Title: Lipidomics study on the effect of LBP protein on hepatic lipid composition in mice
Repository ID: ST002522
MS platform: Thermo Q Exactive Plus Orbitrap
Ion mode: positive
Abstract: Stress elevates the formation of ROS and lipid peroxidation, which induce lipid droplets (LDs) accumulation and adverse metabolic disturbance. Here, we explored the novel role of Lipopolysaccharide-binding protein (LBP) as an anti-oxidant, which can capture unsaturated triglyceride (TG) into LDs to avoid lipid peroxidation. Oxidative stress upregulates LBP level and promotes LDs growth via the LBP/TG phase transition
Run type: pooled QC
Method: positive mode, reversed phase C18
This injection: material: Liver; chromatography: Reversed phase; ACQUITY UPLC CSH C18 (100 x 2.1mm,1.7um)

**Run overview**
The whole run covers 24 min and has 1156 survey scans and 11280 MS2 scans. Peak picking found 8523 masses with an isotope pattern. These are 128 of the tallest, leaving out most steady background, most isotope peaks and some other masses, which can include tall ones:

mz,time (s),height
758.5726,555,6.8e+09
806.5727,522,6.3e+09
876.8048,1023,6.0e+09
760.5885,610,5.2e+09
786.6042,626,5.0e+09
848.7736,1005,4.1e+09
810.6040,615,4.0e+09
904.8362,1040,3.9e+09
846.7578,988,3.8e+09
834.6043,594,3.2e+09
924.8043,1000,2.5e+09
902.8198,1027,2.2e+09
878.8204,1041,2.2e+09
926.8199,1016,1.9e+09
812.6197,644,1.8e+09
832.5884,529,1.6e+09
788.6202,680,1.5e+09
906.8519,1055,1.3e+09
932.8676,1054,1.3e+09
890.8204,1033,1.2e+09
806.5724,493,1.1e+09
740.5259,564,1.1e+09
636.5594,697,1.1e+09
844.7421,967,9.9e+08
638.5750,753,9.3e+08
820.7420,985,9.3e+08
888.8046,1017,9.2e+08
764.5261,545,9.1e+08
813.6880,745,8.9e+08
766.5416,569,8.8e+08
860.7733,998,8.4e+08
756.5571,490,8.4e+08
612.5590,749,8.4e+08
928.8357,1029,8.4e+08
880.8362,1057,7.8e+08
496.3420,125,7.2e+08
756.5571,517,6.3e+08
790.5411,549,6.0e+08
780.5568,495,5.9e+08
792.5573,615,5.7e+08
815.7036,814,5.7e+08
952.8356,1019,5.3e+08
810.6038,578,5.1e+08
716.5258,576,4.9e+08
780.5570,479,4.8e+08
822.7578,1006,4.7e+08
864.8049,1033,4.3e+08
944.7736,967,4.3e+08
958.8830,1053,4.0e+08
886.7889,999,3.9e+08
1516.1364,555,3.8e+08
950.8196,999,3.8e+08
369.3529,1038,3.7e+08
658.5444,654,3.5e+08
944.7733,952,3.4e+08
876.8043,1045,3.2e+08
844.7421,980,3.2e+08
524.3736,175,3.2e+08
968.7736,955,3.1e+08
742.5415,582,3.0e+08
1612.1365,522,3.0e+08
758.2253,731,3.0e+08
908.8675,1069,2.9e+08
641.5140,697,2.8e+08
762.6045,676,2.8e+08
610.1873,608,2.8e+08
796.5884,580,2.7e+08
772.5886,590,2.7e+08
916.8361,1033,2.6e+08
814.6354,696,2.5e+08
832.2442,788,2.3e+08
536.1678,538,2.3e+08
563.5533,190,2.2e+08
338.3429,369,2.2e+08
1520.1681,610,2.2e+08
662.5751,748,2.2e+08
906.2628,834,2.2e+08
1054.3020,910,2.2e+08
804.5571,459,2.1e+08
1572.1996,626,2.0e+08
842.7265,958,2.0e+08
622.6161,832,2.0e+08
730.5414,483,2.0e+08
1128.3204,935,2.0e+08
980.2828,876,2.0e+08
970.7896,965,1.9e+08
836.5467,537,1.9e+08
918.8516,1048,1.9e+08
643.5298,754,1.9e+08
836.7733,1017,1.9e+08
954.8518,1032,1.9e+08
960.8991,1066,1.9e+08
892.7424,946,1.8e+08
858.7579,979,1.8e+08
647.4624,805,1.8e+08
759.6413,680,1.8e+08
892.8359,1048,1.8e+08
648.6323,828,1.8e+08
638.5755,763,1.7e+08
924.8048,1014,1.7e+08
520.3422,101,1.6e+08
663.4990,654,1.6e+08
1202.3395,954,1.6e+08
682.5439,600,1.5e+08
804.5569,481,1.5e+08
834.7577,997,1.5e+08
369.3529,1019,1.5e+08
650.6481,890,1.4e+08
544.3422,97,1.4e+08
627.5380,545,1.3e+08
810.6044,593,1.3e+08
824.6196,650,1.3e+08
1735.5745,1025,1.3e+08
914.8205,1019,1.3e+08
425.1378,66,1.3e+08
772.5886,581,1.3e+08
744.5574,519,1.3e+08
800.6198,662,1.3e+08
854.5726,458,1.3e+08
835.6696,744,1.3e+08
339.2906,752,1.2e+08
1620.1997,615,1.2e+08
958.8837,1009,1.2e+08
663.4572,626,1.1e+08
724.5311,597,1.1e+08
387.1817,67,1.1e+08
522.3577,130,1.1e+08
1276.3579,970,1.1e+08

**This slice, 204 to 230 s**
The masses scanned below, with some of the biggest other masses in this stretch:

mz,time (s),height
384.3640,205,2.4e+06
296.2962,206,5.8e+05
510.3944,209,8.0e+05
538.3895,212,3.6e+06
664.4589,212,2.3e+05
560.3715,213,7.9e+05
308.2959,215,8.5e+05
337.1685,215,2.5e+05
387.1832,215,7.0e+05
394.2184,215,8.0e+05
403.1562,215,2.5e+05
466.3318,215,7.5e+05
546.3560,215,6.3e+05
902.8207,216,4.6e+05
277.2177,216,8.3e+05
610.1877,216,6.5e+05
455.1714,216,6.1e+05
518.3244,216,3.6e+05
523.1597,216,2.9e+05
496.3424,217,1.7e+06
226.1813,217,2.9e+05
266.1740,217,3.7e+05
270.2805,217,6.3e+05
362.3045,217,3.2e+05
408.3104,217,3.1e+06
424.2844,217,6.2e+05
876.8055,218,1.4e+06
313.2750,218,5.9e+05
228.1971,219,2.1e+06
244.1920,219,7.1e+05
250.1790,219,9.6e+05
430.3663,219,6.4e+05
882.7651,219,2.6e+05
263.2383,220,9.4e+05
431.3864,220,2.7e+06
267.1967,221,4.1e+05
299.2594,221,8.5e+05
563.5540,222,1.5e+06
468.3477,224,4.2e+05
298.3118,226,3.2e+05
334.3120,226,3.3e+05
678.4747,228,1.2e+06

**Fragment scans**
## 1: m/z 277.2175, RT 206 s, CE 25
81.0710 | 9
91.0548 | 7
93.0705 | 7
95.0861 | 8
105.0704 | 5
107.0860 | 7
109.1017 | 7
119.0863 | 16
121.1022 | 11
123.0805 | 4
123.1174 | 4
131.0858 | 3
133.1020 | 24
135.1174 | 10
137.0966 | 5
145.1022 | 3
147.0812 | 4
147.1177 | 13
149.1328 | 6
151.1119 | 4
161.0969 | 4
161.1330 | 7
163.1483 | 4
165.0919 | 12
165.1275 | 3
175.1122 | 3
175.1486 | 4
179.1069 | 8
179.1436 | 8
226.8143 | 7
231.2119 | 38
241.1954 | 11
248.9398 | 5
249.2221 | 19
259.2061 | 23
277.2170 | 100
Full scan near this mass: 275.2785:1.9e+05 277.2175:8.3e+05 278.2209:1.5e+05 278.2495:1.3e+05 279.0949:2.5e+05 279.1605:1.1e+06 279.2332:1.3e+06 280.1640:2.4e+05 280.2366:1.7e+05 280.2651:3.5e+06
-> Assigned product ions: 231.2119 C17H27+, 147.1177 C11H15+, 133.1020 C10H13+, 119.0863 C9H11+. Ion formula C18H29O2+; adduct and structure open.

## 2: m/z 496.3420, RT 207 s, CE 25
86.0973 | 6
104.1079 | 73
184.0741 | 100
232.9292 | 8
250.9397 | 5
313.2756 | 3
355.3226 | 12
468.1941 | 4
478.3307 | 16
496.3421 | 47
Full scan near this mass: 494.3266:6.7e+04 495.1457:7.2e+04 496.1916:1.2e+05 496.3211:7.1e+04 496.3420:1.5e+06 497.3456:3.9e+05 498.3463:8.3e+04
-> Assigned product ions: 355.3226 C22H43O3+, 184.0741 C5H15NO4P+, 104.1079 C5H14NO+, 86.0973 C5H12N+. Ion formula C24H51NO7P+; adduct and structure open. Class: Glycerophospholipids.

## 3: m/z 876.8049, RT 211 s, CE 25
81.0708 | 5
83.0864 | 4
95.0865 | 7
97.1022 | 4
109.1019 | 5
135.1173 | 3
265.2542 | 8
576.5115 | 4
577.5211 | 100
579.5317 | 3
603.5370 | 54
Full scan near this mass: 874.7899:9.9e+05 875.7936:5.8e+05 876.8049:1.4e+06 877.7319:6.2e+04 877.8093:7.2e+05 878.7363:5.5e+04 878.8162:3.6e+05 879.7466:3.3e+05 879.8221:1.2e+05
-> Assigned ions: 265.2542 C18H33O+, 109.1019 C8H13+, 97.1022 C7H13+, 95.0865 C7H11+, 83.0864 C6H11+, 81.0708 C6H9+. Lipid: TG 52:2 (C55H102O6, [M+NH4]+).

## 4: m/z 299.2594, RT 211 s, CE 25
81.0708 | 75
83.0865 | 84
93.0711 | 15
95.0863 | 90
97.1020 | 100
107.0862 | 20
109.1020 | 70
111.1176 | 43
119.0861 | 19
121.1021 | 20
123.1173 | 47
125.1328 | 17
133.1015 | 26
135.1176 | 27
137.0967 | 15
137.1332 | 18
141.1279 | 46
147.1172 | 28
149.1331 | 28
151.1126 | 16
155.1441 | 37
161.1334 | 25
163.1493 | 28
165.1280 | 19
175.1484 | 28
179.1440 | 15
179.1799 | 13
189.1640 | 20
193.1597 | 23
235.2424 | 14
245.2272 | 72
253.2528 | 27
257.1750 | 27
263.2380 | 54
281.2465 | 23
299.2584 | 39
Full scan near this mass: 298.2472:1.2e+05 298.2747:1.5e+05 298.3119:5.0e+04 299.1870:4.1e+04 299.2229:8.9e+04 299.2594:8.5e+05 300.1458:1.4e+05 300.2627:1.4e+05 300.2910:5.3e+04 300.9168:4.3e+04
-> Assigned product ions: 97.1020 C7H13+, 95.0863 C7H11+. Ion formula C18H35O3+; adduct and structure open.

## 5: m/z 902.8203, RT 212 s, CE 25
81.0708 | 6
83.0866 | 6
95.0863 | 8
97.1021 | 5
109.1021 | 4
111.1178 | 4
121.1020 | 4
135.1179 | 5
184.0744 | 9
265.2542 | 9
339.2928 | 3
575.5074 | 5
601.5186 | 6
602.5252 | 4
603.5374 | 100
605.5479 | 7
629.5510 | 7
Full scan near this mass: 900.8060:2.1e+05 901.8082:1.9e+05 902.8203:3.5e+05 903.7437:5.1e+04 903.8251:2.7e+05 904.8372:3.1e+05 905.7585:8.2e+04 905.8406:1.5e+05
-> Fragment formulas: 603.5374 C39H71O4+, 265.2542 C18H33O+, 97.1021 C7H13+, 95.0863 C7H11+, 83.0866 C6H11+, 81.0708 C6H9+. triacylglycerol; TG 54:3; C57H104O6; [M+NH4]+.

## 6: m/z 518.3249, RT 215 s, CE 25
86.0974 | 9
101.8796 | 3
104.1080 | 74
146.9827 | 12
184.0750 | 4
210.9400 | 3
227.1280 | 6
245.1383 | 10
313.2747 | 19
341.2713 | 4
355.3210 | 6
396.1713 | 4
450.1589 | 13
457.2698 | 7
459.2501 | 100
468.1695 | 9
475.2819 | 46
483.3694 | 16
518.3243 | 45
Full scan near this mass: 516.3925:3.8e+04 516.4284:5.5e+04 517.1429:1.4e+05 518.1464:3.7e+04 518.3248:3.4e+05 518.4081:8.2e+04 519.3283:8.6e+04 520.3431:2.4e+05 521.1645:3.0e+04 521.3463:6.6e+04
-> Tentatively the lipid LPC 16:0 (C24H50NO7P, [M+Na]+).

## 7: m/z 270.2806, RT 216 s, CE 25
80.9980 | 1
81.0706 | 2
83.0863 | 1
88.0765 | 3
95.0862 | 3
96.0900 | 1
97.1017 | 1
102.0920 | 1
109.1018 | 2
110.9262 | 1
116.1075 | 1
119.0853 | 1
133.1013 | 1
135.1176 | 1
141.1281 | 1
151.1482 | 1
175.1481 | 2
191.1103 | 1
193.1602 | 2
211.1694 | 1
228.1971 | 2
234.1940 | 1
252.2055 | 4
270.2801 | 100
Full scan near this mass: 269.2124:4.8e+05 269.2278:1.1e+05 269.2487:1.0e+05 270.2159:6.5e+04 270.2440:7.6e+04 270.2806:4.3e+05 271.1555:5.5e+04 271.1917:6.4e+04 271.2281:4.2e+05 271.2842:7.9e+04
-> Best ion formula, uncertain: C17H36NO+. This spectrum alone may not be enough to confirm it.

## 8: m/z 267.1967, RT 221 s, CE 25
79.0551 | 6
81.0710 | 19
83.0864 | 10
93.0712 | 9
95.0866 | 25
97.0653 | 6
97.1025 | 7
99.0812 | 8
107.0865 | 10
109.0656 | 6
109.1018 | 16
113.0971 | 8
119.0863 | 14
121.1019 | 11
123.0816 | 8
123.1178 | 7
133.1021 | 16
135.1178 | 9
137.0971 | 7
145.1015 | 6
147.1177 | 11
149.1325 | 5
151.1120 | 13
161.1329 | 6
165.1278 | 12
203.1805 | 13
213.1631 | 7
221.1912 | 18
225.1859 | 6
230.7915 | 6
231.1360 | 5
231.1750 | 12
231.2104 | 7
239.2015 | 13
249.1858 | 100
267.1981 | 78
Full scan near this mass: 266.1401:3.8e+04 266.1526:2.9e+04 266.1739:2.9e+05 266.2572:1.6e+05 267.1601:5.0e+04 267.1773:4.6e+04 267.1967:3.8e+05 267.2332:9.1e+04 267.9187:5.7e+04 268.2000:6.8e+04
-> Assigned ions: 221.1912 C15H25O+, 95.0866 C7H11+, 81.0710 C6H9+. Ion formula C16H27O3+; adduct and structure open.

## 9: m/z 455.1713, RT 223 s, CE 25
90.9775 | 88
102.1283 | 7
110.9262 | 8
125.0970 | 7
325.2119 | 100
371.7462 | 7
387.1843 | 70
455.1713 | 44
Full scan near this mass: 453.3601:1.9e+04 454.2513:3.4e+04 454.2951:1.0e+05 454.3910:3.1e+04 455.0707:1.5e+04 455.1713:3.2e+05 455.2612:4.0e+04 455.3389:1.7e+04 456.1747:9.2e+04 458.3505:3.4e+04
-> By mass alone: 125.0970 C8H13O+, 102.1283 C6H16N+.

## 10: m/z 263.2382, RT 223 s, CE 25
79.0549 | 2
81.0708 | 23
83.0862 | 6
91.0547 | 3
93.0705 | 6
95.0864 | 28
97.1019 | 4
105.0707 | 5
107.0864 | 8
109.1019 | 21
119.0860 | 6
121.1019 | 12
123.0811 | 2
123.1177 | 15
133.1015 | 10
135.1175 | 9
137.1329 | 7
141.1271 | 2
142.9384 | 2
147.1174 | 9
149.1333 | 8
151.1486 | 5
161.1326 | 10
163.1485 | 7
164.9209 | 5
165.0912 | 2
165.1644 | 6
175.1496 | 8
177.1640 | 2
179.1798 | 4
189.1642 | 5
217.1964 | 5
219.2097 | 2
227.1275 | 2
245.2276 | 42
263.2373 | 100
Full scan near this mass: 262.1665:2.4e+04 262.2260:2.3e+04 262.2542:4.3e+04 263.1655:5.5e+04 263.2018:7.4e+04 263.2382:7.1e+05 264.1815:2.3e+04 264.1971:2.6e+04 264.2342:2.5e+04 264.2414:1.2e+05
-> Formula candidates: C18H31O+, score 0.96. Assuming C18H31O+: assigned product ions: 245.2276 C18H29+, 109.1019 C8H13+, 95.0864 C7H11+, 81.0708 C6H9+. Precursor loses H2O to 245.2276, C2H6O to 217.1964.

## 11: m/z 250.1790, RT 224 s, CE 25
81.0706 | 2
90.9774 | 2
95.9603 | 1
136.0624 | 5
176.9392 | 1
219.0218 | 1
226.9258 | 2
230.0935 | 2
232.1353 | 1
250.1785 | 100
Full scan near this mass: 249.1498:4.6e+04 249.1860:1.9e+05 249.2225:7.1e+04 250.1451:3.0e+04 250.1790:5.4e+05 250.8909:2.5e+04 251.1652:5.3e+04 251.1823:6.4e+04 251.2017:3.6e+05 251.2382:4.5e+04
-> Ion formula C13H25NNaO2+; adduct and structure open. Another ion of the same compound would help confirm this.

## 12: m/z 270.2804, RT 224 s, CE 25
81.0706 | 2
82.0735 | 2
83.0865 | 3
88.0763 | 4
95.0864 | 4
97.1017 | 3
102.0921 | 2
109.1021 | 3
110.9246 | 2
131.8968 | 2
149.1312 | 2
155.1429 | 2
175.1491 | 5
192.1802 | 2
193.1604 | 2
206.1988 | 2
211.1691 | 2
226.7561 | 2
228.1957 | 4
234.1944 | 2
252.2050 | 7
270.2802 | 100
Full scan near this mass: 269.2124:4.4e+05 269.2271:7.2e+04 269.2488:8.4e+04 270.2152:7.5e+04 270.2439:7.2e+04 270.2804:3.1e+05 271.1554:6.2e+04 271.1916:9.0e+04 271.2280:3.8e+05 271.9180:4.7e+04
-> Best ion formula, uncertain: C17H36NO+. This spectrum alone may not be enough to confirm it.

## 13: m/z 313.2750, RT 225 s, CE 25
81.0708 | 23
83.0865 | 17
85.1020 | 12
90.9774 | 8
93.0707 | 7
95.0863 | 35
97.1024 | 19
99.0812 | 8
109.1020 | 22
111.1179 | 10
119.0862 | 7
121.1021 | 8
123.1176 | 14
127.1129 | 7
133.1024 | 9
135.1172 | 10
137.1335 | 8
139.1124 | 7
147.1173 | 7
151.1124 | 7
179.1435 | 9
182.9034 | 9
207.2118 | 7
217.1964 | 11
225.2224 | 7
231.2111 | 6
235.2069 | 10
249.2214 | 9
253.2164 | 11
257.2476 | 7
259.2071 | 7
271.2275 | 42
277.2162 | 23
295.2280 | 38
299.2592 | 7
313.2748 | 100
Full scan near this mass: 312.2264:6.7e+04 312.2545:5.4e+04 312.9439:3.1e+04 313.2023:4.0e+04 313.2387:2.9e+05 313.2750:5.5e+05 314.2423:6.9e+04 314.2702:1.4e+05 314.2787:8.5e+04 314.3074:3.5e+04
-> Fragment formulas: 109.1020 C8H13+, 95.0863 C7H11+, 81.0708 C6H9+. Ion formula C19H37O3+; adduct and structure open. Possibly formed in the source.

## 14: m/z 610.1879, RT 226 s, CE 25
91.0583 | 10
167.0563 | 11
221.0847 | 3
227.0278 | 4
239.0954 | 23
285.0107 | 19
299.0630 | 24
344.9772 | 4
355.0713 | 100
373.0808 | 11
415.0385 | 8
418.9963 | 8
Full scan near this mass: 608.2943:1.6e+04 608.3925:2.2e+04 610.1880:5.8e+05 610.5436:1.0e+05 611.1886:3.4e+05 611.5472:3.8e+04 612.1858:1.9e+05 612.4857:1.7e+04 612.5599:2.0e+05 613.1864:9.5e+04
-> Likely siloxane background ion.

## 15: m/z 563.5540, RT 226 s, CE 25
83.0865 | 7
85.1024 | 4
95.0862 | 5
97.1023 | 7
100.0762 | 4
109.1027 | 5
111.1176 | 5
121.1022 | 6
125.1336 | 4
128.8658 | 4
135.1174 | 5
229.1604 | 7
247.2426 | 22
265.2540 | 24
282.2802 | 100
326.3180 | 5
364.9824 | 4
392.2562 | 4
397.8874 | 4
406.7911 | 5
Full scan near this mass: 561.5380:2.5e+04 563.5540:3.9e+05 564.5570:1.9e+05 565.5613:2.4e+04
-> Peaks explained: 265.2540 C18H33O+, 229.1604 C16H21O+, 97.1023 C7H13+, 83.0865 C6H11+. Ion formula C36H71N2O2+; adduct and structure open.

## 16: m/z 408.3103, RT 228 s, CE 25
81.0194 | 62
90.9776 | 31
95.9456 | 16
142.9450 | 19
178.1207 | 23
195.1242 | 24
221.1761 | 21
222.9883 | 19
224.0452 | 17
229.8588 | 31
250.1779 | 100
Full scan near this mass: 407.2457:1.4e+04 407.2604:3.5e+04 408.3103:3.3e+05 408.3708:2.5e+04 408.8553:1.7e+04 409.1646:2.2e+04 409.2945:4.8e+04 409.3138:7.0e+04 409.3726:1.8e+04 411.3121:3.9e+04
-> Best ion formula, uncertain: C22H43NNaO4+. Another ion of the same compound would help confirm this.

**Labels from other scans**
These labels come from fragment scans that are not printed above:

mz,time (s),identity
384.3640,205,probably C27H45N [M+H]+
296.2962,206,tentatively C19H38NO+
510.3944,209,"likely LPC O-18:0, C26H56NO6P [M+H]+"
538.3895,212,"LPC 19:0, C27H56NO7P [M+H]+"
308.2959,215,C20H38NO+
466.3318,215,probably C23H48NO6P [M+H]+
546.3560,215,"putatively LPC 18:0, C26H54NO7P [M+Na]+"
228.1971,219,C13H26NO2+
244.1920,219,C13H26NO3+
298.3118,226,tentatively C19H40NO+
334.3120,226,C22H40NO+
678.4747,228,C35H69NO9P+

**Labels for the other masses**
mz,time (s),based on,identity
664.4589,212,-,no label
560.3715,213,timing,probably [M+Na]+ of the molecule that gives 538.3895 (LPC 19:0)
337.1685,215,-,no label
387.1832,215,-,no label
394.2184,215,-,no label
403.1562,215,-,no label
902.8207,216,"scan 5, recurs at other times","TG 54:3, C57H104O6 [M+NH4]+ (perhaps background, or a peak's tail)"
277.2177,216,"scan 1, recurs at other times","C18H29O2+ (perhaps background, or a peak's tail)"
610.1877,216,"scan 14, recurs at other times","probably a siloxane background ion (perhaps background, or a peak's tail)"
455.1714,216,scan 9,no label
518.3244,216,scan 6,"tentatively LPC 16:0, C24H50NO7P [M+Na]+"
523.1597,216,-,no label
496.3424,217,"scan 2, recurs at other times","C24H51NO7P+ (perhaps background, or a peak's tail)"
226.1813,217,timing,probably [M+H-H2O]+ of the molecule that gives 244.1920 (C13H25NO3)
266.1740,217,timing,probably [M+Na]+ of the molecule that gives 244.1920 (C13H25NO3)
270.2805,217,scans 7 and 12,tentatively C17H36NO+
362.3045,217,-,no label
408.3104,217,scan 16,tentatively C22H43NNaO4+
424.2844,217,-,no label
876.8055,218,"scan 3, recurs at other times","TG 52:2, C55H102O6 [M+NH4]+ (perhaps background, or a peak's tail)"
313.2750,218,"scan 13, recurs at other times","C19H37O3+ (perhaps background, or a peak's tail)"
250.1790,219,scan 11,probably C13H25NNaO2+
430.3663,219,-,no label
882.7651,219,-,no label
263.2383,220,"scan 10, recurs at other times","no label (perhaps background, or a peak's tail)"
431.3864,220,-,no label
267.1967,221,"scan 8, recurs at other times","C16H27O3+ (perhaps background, or a peak's tail)"
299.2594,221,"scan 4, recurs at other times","C18H35O3+ (perhaps background, or a peak's tail)"
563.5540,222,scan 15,probably C36H71N2O2+
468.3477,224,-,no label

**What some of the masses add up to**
- At 212 s, 2 masses probably come from one molecule, LPC 19:0 (C27H56NO7P): 538.3895 [M+H]+ and 560.3715 [M+Na]+.
- At 219 s, 3 masses probably come from one molecule, C13H25NO3: 244.1920 [M+H]+, 266.1740 [M+Na]+ and 226.1813 [M+H-H2O]+.